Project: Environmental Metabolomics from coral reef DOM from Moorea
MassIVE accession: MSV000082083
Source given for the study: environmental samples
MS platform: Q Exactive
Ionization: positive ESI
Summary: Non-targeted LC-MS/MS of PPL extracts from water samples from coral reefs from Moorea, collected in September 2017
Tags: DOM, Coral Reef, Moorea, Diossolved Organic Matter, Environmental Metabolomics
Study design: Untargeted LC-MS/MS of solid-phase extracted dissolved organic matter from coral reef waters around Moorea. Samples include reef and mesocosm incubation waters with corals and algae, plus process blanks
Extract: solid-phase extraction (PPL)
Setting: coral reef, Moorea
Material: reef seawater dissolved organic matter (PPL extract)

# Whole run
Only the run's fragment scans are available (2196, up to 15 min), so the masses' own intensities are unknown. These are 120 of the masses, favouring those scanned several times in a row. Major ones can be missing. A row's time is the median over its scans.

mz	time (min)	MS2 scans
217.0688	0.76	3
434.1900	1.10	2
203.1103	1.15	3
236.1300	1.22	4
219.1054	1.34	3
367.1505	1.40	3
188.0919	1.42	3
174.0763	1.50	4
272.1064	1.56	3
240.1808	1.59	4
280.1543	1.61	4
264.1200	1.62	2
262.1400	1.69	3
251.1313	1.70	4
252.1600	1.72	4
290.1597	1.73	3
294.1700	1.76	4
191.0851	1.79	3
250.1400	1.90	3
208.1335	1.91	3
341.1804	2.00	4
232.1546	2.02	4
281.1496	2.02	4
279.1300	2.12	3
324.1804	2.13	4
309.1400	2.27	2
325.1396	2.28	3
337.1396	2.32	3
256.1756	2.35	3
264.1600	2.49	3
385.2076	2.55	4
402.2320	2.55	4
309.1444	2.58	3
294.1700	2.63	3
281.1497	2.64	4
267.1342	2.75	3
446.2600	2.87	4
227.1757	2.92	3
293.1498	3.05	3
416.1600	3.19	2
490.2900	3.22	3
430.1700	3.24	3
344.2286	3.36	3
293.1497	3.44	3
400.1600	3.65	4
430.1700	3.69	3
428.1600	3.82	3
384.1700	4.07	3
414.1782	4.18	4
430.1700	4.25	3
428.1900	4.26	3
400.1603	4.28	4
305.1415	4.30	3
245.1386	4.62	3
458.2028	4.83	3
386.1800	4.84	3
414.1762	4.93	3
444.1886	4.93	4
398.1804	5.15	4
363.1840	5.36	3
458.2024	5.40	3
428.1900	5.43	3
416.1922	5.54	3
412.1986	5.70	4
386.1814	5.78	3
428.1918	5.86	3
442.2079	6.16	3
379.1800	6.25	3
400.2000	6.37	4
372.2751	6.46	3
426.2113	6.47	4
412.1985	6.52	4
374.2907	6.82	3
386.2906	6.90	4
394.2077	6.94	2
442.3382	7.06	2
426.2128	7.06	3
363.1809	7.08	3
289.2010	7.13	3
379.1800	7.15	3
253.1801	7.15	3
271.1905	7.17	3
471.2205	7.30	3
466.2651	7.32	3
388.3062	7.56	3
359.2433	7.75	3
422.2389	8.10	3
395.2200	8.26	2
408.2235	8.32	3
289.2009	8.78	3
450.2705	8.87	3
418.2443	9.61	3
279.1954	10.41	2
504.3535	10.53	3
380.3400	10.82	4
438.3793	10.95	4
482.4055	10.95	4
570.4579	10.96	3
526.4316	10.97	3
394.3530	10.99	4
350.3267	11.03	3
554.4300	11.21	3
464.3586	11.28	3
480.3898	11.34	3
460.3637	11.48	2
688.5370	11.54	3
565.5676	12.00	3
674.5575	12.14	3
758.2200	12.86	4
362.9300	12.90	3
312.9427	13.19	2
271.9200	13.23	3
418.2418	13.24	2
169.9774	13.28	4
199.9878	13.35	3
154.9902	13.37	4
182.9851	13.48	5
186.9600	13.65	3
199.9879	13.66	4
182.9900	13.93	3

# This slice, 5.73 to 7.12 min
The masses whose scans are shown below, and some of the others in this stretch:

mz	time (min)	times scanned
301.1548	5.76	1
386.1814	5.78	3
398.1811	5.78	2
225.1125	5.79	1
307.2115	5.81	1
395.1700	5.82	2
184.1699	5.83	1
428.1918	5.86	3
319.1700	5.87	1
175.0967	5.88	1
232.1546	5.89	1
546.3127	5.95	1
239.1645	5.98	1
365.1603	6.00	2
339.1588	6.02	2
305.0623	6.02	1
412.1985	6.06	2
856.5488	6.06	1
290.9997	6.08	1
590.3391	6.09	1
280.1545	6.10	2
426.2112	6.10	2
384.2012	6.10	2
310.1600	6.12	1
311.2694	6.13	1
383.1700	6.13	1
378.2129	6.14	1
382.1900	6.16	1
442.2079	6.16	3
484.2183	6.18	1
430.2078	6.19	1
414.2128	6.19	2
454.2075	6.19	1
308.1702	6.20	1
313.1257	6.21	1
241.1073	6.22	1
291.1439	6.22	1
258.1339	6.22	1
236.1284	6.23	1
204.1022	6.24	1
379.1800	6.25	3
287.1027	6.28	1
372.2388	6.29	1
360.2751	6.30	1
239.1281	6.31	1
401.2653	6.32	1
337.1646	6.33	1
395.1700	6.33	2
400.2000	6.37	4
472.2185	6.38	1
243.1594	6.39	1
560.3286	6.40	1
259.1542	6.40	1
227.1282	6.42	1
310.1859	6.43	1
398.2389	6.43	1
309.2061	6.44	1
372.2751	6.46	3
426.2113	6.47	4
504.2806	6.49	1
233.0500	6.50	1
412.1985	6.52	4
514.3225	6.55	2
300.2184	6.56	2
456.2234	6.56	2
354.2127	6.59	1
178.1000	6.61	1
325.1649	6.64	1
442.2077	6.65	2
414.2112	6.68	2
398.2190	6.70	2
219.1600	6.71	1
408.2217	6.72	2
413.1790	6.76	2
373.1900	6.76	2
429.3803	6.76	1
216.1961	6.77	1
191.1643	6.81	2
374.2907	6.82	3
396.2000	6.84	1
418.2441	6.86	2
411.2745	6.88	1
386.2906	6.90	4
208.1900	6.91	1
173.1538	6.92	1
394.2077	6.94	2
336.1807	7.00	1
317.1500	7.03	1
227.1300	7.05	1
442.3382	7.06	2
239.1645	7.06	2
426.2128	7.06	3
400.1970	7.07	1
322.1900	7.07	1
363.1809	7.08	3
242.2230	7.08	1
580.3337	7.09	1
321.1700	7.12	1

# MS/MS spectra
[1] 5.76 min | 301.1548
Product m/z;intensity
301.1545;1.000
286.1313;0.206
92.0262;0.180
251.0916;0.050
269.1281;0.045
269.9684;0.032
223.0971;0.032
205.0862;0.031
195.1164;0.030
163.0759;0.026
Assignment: Ion formula probably C17H21N2O3+. Estimated probability 0.54.
Annotated peaks: 92.0262 C6H4O+•; 163.0759 C10H11O2+; 195.1164 C15H15+; 205.0862 C12H13O3+; 269.1281 C16H17N2O2+; 286.1313 C16H18N2O3+•; 301.1545 C17H21N2O3+ precursor

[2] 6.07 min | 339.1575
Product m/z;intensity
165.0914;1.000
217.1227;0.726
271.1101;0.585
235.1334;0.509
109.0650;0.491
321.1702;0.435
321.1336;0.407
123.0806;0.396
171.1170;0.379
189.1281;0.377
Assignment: Fragments with one fitting formula: 171.1170 C13H15+, 165.0914 C10H13O2+, 123.0806 C8H11O+, 109.0650 C7H9O+.

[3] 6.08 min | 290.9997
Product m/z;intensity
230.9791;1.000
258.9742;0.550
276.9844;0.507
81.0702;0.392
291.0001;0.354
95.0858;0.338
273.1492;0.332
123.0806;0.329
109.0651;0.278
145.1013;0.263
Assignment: Neutral losses: CH4O to 258.9742, C2H4O2 to 230.9791. Fragments with one fitting formula: 81.0702 C6H9+.

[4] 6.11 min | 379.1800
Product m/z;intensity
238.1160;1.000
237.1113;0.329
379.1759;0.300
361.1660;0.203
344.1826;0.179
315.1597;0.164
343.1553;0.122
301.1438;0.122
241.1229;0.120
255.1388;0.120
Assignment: Unknown.

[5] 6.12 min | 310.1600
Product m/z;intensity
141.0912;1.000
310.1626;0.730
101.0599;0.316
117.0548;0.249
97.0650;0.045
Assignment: Fragments with one fitting formula: 141.0912 C8H13O2+, 117.0548 C5H9O3+, 101.0599 C5H9O2+.

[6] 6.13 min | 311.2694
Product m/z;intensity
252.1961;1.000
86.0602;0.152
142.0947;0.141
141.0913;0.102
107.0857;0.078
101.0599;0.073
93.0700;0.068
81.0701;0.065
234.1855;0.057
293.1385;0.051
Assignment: The ion is C18H35N2O2+. This scan alone may not settle the call. Estimated probability 0.97.
Annotated peaks: 81.0701 C6H9+; 86.0602 C4H8NO+; 93.0700 C7H9+; 101.0599 C5H9O2+; 107.0857 C8H11+; 141.0913 C8H13O2+; 234.1855 C15H24NO+; 252.1961 C15H26NO2+

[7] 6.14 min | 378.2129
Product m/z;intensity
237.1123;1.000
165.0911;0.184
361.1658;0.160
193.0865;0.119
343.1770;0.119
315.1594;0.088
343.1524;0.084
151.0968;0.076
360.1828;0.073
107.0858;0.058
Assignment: Ion C17H32NO8+, likely [M+NH4]+ of C17H28O8; structure open. Much of the strong signal is not assigned to this ion.

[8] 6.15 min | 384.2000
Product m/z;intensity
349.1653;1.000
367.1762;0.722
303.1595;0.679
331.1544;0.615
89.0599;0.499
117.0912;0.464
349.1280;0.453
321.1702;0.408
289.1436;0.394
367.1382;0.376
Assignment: Fragments with one fitting formula: 117.0912 C6H13O2+, 89.0599 C4H9O2+.

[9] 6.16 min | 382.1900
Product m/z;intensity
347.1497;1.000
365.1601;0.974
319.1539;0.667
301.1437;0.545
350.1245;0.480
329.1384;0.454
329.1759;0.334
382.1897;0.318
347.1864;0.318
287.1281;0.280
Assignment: Reads as metal adduct ion. Estimated probability 0.83.

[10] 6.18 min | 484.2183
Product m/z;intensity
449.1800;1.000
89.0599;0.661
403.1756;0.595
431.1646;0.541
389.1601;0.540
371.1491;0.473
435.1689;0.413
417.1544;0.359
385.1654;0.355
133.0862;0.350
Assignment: The ion is C23H34NO10+. Estimated probability 0.92.
Annotated peaks: 89.0599 C4H9O2+; 133.0862 C6H13O3+; 371.1491 C21H23O6+; 385.1654 C22H25O6+; 389.1601 C21H25O7+; 403.1756 C22H27O7+; 417.1544 C22H25O8+; 449.1800 C23H29O9+

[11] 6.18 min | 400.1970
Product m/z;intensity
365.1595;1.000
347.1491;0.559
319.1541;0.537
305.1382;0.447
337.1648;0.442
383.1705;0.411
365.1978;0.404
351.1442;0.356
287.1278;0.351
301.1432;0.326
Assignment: Ion C19H30NO8+, likely [M+NH4]+ of C19H26O8; structure open. Estimated probability 0.97.
Annotated peaks: 287.1278 C17H19O4+; 301.1432 C18H21O4+; 305.1382 C17H21O5+; 319.1541 C18H23O5+; 337.1648 C18H25O6+; 347.1491 C19H23O6+; 351.1442 C18H23O7+; 365.1595 C19H25O7+; 383.1705 C19H27O8+

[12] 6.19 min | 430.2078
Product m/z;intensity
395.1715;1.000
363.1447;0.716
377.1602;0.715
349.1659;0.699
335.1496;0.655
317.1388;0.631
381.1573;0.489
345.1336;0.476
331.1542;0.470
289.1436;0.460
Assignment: Ion C20H32NO9+, likely [M+NH4]+ of C20H28O9; structure open. Estimated probability 0.97.
Annotated peaks: 289.1436 C17H21O4+; 317.1388 C18H21O5+; 331.1542 C19H23O5+; 335.1496 C18H23O6+; 345.1336 C19H21O6+; 349.1659 C19H25O6+; 363.1447 C19H23O7+; 377.1602 C20H25O7+; 395.1715 C20H27O8+

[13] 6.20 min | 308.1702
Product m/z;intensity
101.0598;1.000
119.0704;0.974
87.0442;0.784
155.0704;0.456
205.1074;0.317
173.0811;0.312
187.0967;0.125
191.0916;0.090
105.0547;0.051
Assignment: [M+NH4]+ of C13H22O7; best candidate, uncertain: COC(=O)CC(C)OC(=O)CC(C)OC(=O)CC(C)O. Estimated probability 0.51. Class: Carboxylic acids and derivatives.
Annotated peaks: 87.0442 C4H7O2+; 101.0598 C5H9O2+; 105.0547 C4H9O3+; 119.0704 C5H11O3+; 155.0704 C8H11O3+; 173.0811 C8H13O4+; 187.0967 C9H15O4+; 191.0916 C8H15O5+; 205.1074 C9H17O5+
Possible structures for C13H22O7 [M+NH4]+ (probability): COC(=O)CC(C)OC(=O)CC(C)OC(=O)CC(C)O 51%; not listed 49%

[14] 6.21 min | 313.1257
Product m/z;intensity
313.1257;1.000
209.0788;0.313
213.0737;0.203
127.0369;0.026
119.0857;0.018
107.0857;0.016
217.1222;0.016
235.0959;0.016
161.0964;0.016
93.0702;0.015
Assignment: Elutes with scan 13, and together they fit one molecule, C13H22O7, as [M+NH4]+ there and [M+Na]+ here. That would make the ion C13H22NaO7+.
Annotated peaks: 93.0702 C7H9+; 107.0857 C8H11+; 119.0857 C9H11+; 127.0369 C4H8NaO3+; 161.0964 C11H13O+; 209.0788 C9H14NaO4+; 213.0737 C8H14NaO5+; 235.0959 C13H15O4+; 313.1257 C13H22NaO7+ precursor
Possible structures for C13H22O7 [M+Na]+ (probability): COC(=O)CC(C)OC(=O)CC(C)OC(=O)CC(C)O 11%; not listed 89%

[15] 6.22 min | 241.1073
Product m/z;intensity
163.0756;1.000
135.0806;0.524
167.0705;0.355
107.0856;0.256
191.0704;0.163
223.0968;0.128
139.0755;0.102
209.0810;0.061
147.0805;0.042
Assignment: The ion is C12H17O5+. Estimated probability 1.00.
Annotated peaks: 107.0856 C8H11+; 135.0806 C9H11O+; 139.0755 C8H11O2+; 147.0805 C10H11O+; 163.0756 C10H11O2+; 167.0705 C9H11O3+; 191.0704 C11H11O3+; 209.0810 C11H13O4+; 223.0968 C12H15O4+

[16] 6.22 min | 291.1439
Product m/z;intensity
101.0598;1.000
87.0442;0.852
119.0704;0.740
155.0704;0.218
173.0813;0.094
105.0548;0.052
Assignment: Elutes with scan 13, and the two masses fit one molecule, C13H22O7, as [M+NH4]+ there and [M+H]+ here. That would make the ion C13H23O7+.
Annotated peaks: 87.0442 C4H7O2+; 101.0598 C5H9O2+; 105.0548 C4H9O3+; 119.0704 C5H11O3+; 155.0704 C8H11O3+; 173.0813 C8H13O4+

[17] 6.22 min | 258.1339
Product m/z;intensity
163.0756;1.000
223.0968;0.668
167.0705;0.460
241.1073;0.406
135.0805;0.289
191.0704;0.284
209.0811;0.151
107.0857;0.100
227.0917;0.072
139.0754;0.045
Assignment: The ion is C12H20NO5+. Estimated probability 1.00.
Annotated peaks: 107.0857 C8H11+; 135.0805 C9H11O+; 139.0754 C8H11O2+; 163.0756 C10H11O2+; 167.0705 C9H11O3+; 191.0704 C11H11O3+; 209.0811 C11H13O4+; 223.0968 C12H15O4+; 227.0917 C11H15O5+; 241.1073 C12H17O5+

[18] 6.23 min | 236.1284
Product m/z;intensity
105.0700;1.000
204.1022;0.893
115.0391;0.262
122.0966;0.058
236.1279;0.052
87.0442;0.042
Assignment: Ion C13H18NO3+, likely [M+H]+ of C13H17NO3; structure open. Estimated probability 1.00.
Annotated peaks: 87.0442 C4H7O2+; 105.0700 C8H9+; 115.0391 C5H7O3+; 122.0966 C8H12N+; 204.1022 C12H14NO2+; 236.1279 C13H18NO3+ precursor
Possible structures for C13H17NO3 [M+H]+ (probability): methyl 4-oxo-4-(2-phenylethylamino)butanoate, COC(=O)CCC(=O)NCCc1ccccc1 (in silico) 14%; 5-oxo-5-(2-phenylethylamino)pentanoic acid, O=C(O)CCCC(=O)NCCc1ccccc1 5%; not listed 81%

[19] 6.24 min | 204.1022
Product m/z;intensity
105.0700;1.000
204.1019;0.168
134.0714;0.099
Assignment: The ion is C12H14NO2+. Possibly formed in the source. Estimated probability 0.97.
Annotated peaks: 105.0700 C8H9+; 204.1019 C12H14NO2+ precursor

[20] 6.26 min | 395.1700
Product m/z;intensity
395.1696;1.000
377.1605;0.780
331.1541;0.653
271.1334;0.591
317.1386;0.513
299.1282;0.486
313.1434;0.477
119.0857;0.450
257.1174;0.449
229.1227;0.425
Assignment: Ion C20H27O8+, likely [M+H]+ of C20H26O8; structure open. Estimated probability 0.96.
Annotated peaks: 119.0857 C9H11+; 229.1227 C15H17O2+; 257.1174 C16H17O3+; 271.1334 C17H19O3+; 299.1282 C18H19O4+; 313.1434 C19H21O4+; 317.1386 C18H21O5+; 331.1541 C19H23O5+; 377.1605 C20H25O7+; 395.1696 C20H27O8+ precursor

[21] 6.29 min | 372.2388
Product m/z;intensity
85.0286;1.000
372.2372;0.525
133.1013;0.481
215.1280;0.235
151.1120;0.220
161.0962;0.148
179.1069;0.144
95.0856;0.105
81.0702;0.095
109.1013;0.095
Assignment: Level 3: CAR 12:2;O2 | C19H33NO6 | [M+H]+.
Annotated peaks: 81.0702 C6H9+; 85.0286 C4H5O2+; 95.0856 C7H11+; 109.1013 C8H13+; 133.1013 C10H13+; 151.1120 C10H15O+; 161.0962 C11H13O+; 179.1069 C11H15O2+; 215.1280 C11H19O4+; 372.2372 C19H34NO6+ precursor

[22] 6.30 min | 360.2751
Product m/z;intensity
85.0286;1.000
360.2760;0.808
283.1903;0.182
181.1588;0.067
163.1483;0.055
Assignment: Level 3: CAR 12:0;O | C19H37NO5 | [M+H]+.
Annotated peaks: 85.0286 C4H5O2+; 163.1483 C12H19+; 181.1588 C12H21O+; 283.1903 C16H27O4+; 360.2760 C19H38NO5+ precursor

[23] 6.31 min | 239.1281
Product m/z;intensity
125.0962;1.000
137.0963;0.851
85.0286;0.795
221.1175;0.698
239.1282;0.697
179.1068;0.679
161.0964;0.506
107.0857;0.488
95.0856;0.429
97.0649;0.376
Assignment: Ion C13H19O4+, likely [M+H]+ of C13H18O4; structure open. Estimated probability 0.96.
Annotated peaks: 85.0286 C4H5O2+; 95.0856 C7H11+; 97.0649 C6H9O+; 107.0857 C8H11+; 125.0962 C8H13O+; 137.0963 C9H13O+; 161.0964 C11H13O+; 179.1068 C11H15O2+; 221.1175 C13H17O3+; 239.1282 C13H19O4+ precursor

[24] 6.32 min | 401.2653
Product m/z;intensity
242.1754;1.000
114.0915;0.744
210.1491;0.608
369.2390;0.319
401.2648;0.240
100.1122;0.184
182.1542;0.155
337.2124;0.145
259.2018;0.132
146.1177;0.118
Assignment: Ion C20H37N2O6+, likely [M+H]+ of C20H36N2O6; structure open. Estimated probability 0.97. Class: Fatty Acyls.
Annotated peaks: 100.1122 C6H14N+; 114.0915 C6H12NO+; 146.1177 C7H16NO2+; 182.1542 C11H20NO+; 210.1491 C12H20NO2+; 242.1754 C13H24NO3+; 259.2018 C13H27N2O3+; 337.2124 C18H29N2O4+; 369.2390 C19H33N2O5+; 401.2648 C20H37N2O6+ precursor
Possible structures for C20H36N2O6 [M+H]+ (probability): COC(=O)CCCCC(=O)NCCCCCCNC(=O)CCCCC(=O)OC 24%; O=C(O)CCCCCC(=O)NCCCCCCNC(=O)CCCCCC(=O)O 3%; not listed 73%

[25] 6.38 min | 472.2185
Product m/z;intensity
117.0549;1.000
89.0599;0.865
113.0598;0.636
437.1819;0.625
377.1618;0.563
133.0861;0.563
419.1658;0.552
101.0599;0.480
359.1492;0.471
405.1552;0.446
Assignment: Ion C22H34NO10+, likely [M+NH4]+ of C22H30O10; structure open. Estimated probability 0.91.
Annotated peaks: 89.0599 C4H9O2+; 101.0599 C5H9O2+; 113.0598 C6H9O2+; 117.0549 C5H9O3+; 133.0861 C6H13O3+; 359.1492 C20H23O6+; 405.1552 C21H25O8+; 437.1819 C22H29O9+

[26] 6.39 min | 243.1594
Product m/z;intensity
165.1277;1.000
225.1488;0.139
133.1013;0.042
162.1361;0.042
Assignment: Ion C13H23O4+, likely [M+H]+ of C13H22O4; structure open. Estimated probability 0.82.
Annotated peaks: 133.1013 C10H13+; 165.1277 C11H17O+; 225.1488 C13H21O3+

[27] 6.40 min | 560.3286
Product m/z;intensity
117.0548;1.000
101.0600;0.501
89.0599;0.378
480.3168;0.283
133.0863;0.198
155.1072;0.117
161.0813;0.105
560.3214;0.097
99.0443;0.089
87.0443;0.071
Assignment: The ion is C24H50NO13+. Estimated probability 0.99. Class: Carboxylic acids and derivatives.
Annotated peaks: 87.0443 C4H7O2+; 89.0599 C4H9O2+; 99.0443 C5H7O2+; 101.0600 C5H9O2+; 117.0548 C5H9O3+; 133.0863 C6H13O3+; 155.1072 C9H15O2+; 161.0813 C7H13O4+; 480.3168 C23H46NO9+

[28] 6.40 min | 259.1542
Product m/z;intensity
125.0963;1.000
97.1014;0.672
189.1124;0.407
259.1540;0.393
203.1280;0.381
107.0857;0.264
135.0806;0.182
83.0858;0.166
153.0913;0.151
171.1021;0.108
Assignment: The ion is C13H23O5+. Estimated probability 1.00.
Annotated peaks: 83.0858 C6H11+; 97.1014 C7H13+; 107.0857 C8H11+; 125.0963 C8H13O+; 135.0806 C9H11O+; 153.0913 C9H13O2+; 171.1021 C9H15O3+; 189.1124 C9H17O4+; 203.1280 C10H19O4+; 259.1540 C13H23O5+ precursor

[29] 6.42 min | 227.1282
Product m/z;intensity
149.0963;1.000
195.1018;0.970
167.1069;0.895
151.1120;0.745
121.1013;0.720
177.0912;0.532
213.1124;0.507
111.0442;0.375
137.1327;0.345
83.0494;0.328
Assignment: Ion C12H19O4+, likely [M+H]+ of C12H18O4; structure open. Estimated probability 0.99.
Annotated peaks: 83.0494 C5H7O+; 111.0442 C6H7O2+; 121.1013 C9H13+; 137.1327 C10H17+; 149.0963 C10H13O+; 151.1120 C10H15O+; 167.1069 C10H15O2+; 177.0912 C11H13O2+; 195.1018 C11H15O3+; 213.1124 C11H17O4+

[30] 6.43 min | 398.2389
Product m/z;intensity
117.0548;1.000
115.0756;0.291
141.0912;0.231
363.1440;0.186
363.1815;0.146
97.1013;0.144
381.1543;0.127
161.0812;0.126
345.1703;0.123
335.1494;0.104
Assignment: Ion C17H36NO9+, likely [M+NH4]+ of C17H32O9; structure open. Estimated probability 0.96.
Annotated peaks: 97.1013 C7H13+; 115.0756 C6H11O2+; 117.0548 C5H9O3+; 141.0912 C8H13O2+; 161.0812 C7H13O4+

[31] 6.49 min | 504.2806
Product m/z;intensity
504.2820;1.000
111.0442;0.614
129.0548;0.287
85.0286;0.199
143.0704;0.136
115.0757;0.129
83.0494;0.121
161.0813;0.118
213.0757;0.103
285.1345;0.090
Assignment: Ion formula probably C24H42NO10+. Estimated probability 0.81.
Annotated peaks: 83.0494 C5H7O+; 85.0286 C4H5O2+; 111.0442 C6H7O2+; 115.0757 C6H11O2+; 129.0548 C6H9O3+; 143.0704 C7H11O3+; 161.0813 C7H13O4+; 213.0757 C10H13O5+; 285.1345 C14H21O6+; 504.2820 C24H42NO10+ precursor

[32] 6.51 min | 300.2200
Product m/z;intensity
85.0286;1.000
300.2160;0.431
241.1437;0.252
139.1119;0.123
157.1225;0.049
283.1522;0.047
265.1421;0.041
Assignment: Ion formula probably C16H30NO4+. Estimated probability 0.77.
Annotated peaks: 85.0286 C4H5O2+; 139.1119 C9H15O+; 157.1225 C9H17O2+; 241.1437 C13H21O4+; 300.2160 C16H30NO4+ precursor

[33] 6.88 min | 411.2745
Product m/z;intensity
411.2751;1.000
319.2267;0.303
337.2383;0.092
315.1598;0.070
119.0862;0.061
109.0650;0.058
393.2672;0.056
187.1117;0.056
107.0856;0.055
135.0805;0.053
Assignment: Ion C23H39O6+, likely [M+H]+ of C23H38O6; structure open. Estimated probability 0.78.
Annotated peaks: 107.0856 C8H11+; 109.0650 C7H9O+; 119.0862 C9H11+; 135.0805 C9H11O+; 187.1117 C13H15O+; 319.2267 C20H31O3+; 337.2383 C20H33O4+; 411.2751 C23H39O6+ precursor

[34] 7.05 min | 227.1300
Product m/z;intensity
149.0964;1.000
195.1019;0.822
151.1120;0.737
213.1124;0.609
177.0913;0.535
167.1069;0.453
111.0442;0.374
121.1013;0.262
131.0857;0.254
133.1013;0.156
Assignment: Ion C12H19O4+, likely [M+H]+ of C12H18O4; structure open. Estimated probability 0.74.
Annotated peaks: 111.0442 C6H7O2+; 121.1013 C9H13+; 131.0857 C10H11+; 133.1013 C10H13+; 149.0964 C10H13O+; 151.1120 C10H15O+; 167.1069 C10H15O2+; 177.0913 C11H13O2+; 195.1019 C11H15O3+; 213.1124 C11H17O4+

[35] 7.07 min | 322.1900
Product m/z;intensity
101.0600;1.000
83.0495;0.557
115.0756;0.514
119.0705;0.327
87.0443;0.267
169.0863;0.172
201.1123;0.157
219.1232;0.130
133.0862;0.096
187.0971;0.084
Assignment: Fragments with one fitting formula: 133.0862 C6H13O3+, 119.0705 C5H11O3+, 115.0756 C6H11O2+, 101.0600 C5H9O2+, 87.0443 C4H7O2+, 83.0495 C5H7O+.

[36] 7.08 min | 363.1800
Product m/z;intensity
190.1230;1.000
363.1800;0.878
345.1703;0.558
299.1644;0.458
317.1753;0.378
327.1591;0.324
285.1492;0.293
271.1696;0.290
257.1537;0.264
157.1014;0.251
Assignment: Ion C20H27O6+, likely [M+H]+ of C20H26O6; structure open. Estimated probability 0.83.
Annotated peaks: 157.1014 C12H13+; 257.1537 C17H21O2+; 271.1696 C18H23O2+; 285.1492 C18H21O3+; 299.1644 C19H23O3+; 317.1753 C19H25O4+; 327.1591 C20H23O4+; 345.1703 C20H25O5+; 363.1800 C20H27O6+ precursor

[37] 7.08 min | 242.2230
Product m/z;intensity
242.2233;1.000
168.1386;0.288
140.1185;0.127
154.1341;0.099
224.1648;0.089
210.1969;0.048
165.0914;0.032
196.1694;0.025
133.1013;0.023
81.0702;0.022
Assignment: Ion C13H28N3O+, likely [M+H]+ of C13H27N3O; structure open. Estimated probability 0.70.
Annotated peaks: 81.0702 C6H9+; 133.1013 C10H13+; 140.1185 C7H14N3+; 154.1341 C8H16N3+; 168.1386 C10H18NO+; 196.1694 C12H22NO+; 210.1969 C12H24N3+; 242.2233 C13H28N3O+ precursor

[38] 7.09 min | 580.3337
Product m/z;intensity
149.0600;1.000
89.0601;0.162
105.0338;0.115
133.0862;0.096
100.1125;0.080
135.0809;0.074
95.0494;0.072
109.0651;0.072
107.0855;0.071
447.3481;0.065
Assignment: Candidate ion formulas, none certain: C27H50NO12+ 0.85. Assuming C27H50NO12+: assigned product ions: 149.0600 C9H9O2+, 135.0809 C9H11O+, 133.0862 C6H13O3+, 109.0651 C7H9O+, 107.0855 C8H11+, 105.0338 C7H5O+, 95.0494 C6H7O+, 89.0601 C4H9O2+.

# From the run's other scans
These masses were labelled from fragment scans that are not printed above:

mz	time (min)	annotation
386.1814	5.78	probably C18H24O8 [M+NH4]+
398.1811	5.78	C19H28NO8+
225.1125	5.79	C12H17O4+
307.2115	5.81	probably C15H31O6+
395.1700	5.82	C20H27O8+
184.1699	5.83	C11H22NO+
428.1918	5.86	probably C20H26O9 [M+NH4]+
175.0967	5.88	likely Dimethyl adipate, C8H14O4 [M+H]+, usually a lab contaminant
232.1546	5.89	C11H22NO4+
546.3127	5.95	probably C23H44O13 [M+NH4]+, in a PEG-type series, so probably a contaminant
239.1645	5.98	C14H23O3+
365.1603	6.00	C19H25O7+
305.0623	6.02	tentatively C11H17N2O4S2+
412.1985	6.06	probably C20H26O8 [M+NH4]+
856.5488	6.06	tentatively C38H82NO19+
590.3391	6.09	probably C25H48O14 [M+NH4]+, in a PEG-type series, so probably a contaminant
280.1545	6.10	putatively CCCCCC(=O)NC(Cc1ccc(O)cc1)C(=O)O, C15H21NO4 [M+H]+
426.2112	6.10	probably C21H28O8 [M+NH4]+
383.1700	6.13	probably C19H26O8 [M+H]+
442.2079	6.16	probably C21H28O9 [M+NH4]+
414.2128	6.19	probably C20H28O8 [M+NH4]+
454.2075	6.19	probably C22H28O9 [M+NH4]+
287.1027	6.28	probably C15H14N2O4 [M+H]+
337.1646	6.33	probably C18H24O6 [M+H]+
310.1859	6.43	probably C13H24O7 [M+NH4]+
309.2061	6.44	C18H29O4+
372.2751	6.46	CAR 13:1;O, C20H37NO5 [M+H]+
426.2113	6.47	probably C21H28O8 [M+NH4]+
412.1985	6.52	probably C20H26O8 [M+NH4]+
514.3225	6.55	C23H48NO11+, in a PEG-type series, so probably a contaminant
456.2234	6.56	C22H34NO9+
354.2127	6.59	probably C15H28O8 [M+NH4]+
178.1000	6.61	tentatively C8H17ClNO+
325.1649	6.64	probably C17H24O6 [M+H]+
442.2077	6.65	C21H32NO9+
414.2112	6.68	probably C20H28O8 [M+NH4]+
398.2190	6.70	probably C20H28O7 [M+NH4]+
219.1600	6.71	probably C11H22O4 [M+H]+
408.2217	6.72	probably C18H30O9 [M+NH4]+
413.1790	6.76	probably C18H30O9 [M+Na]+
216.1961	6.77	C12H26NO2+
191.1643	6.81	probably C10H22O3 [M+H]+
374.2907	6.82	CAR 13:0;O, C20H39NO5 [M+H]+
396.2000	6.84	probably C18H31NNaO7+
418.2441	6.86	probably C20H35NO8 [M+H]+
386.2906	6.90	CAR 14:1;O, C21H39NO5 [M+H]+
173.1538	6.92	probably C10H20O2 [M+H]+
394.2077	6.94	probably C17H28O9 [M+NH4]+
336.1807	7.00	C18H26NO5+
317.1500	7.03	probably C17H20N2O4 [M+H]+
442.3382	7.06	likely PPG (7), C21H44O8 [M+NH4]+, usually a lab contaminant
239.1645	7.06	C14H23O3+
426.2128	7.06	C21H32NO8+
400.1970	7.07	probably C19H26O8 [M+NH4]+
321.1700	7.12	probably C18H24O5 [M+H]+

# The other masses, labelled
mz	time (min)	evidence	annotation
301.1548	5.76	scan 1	tentatively C17H21N2O3+
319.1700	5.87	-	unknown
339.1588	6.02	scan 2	unknown
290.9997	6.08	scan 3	unknown
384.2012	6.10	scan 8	unknown
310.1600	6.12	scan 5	unknown
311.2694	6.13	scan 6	probably C18H35N2O2+
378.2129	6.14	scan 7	probably C17H28O8 [M+NH4]+ (the spectrum may be mixed)
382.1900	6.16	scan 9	probably a metal adduct ion
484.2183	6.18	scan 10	C23H34NO10+
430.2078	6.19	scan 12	probably C20H28O9 [M+NH4]+
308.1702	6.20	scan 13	tentatively COC(=O)CC(C)OC(=O)CC(C)OC(=O)CC(C)O, C13H22O7 [M+NH4]+
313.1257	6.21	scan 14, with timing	probably [M+Na]+ of the molecule that gives 308.1702 (tentatively COC(=O)CC(C)OC(=O)CC(C)OC(=O)CC(C)O)
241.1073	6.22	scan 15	C12H17O5+
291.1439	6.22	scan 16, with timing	probably [M+H]+ of the molecule that gives 308.1702 (tentatively COC(=O)CC(C)OC(=O)CC(C)OC(=O)CC(C)O)
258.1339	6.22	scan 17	C12H20NO5+
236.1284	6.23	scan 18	probably C13H17NO3 [M+H]+
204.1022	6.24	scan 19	C12H14NO2+
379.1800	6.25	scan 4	unknown
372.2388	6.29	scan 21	CAR 12:2;O2, C19H33NO6 [M+H]+
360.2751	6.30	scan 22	CAR 12:0;O, C19H37NO5 [M+H]+
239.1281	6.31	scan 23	probably C13H18O4 [M+H]+
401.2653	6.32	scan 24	probably C20H36N2O6 [M+H]+
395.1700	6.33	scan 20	probably C20H26O8 [M+H]+
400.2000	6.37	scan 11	probably C19H26O8 [M+NH4]+
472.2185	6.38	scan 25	probably C22H30O10 [M+NH4]+
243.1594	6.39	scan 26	probably C13H22O4 [M+H]+
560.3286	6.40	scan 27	C24H50NO13+
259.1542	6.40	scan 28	C13H23O5+
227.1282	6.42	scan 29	probably C12H18O4 [M+H]+
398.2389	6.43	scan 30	probably C17H32O9 [M+NH4]+
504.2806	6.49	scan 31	tentatively C24H42NO10+
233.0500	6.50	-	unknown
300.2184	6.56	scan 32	tentatively C16H30NO4+
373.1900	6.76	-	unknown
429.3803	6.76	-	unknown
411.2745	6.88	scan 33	probably C23H38O6 [M+H]+
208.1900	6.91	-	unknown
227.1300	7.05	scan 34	probably C12H18O4 [M+H]+
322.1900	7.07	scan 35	unknown
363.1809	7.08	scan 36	probably C20H26O6 [M+H]+
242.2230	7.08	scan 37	probably C13H27N3O [M+H]+
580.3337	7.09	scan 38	unknown

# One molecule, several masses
- At 6.20 min, 3 masses probably come from one molecule, tentatively COC(=O)CC(C)OC(=O)CC(C)OC(=O)CC(C)O (C13H22O7): 308.1702 [M+NH4]+, 291.1439 [M+H]+ and 313.1257 [M+Na]+.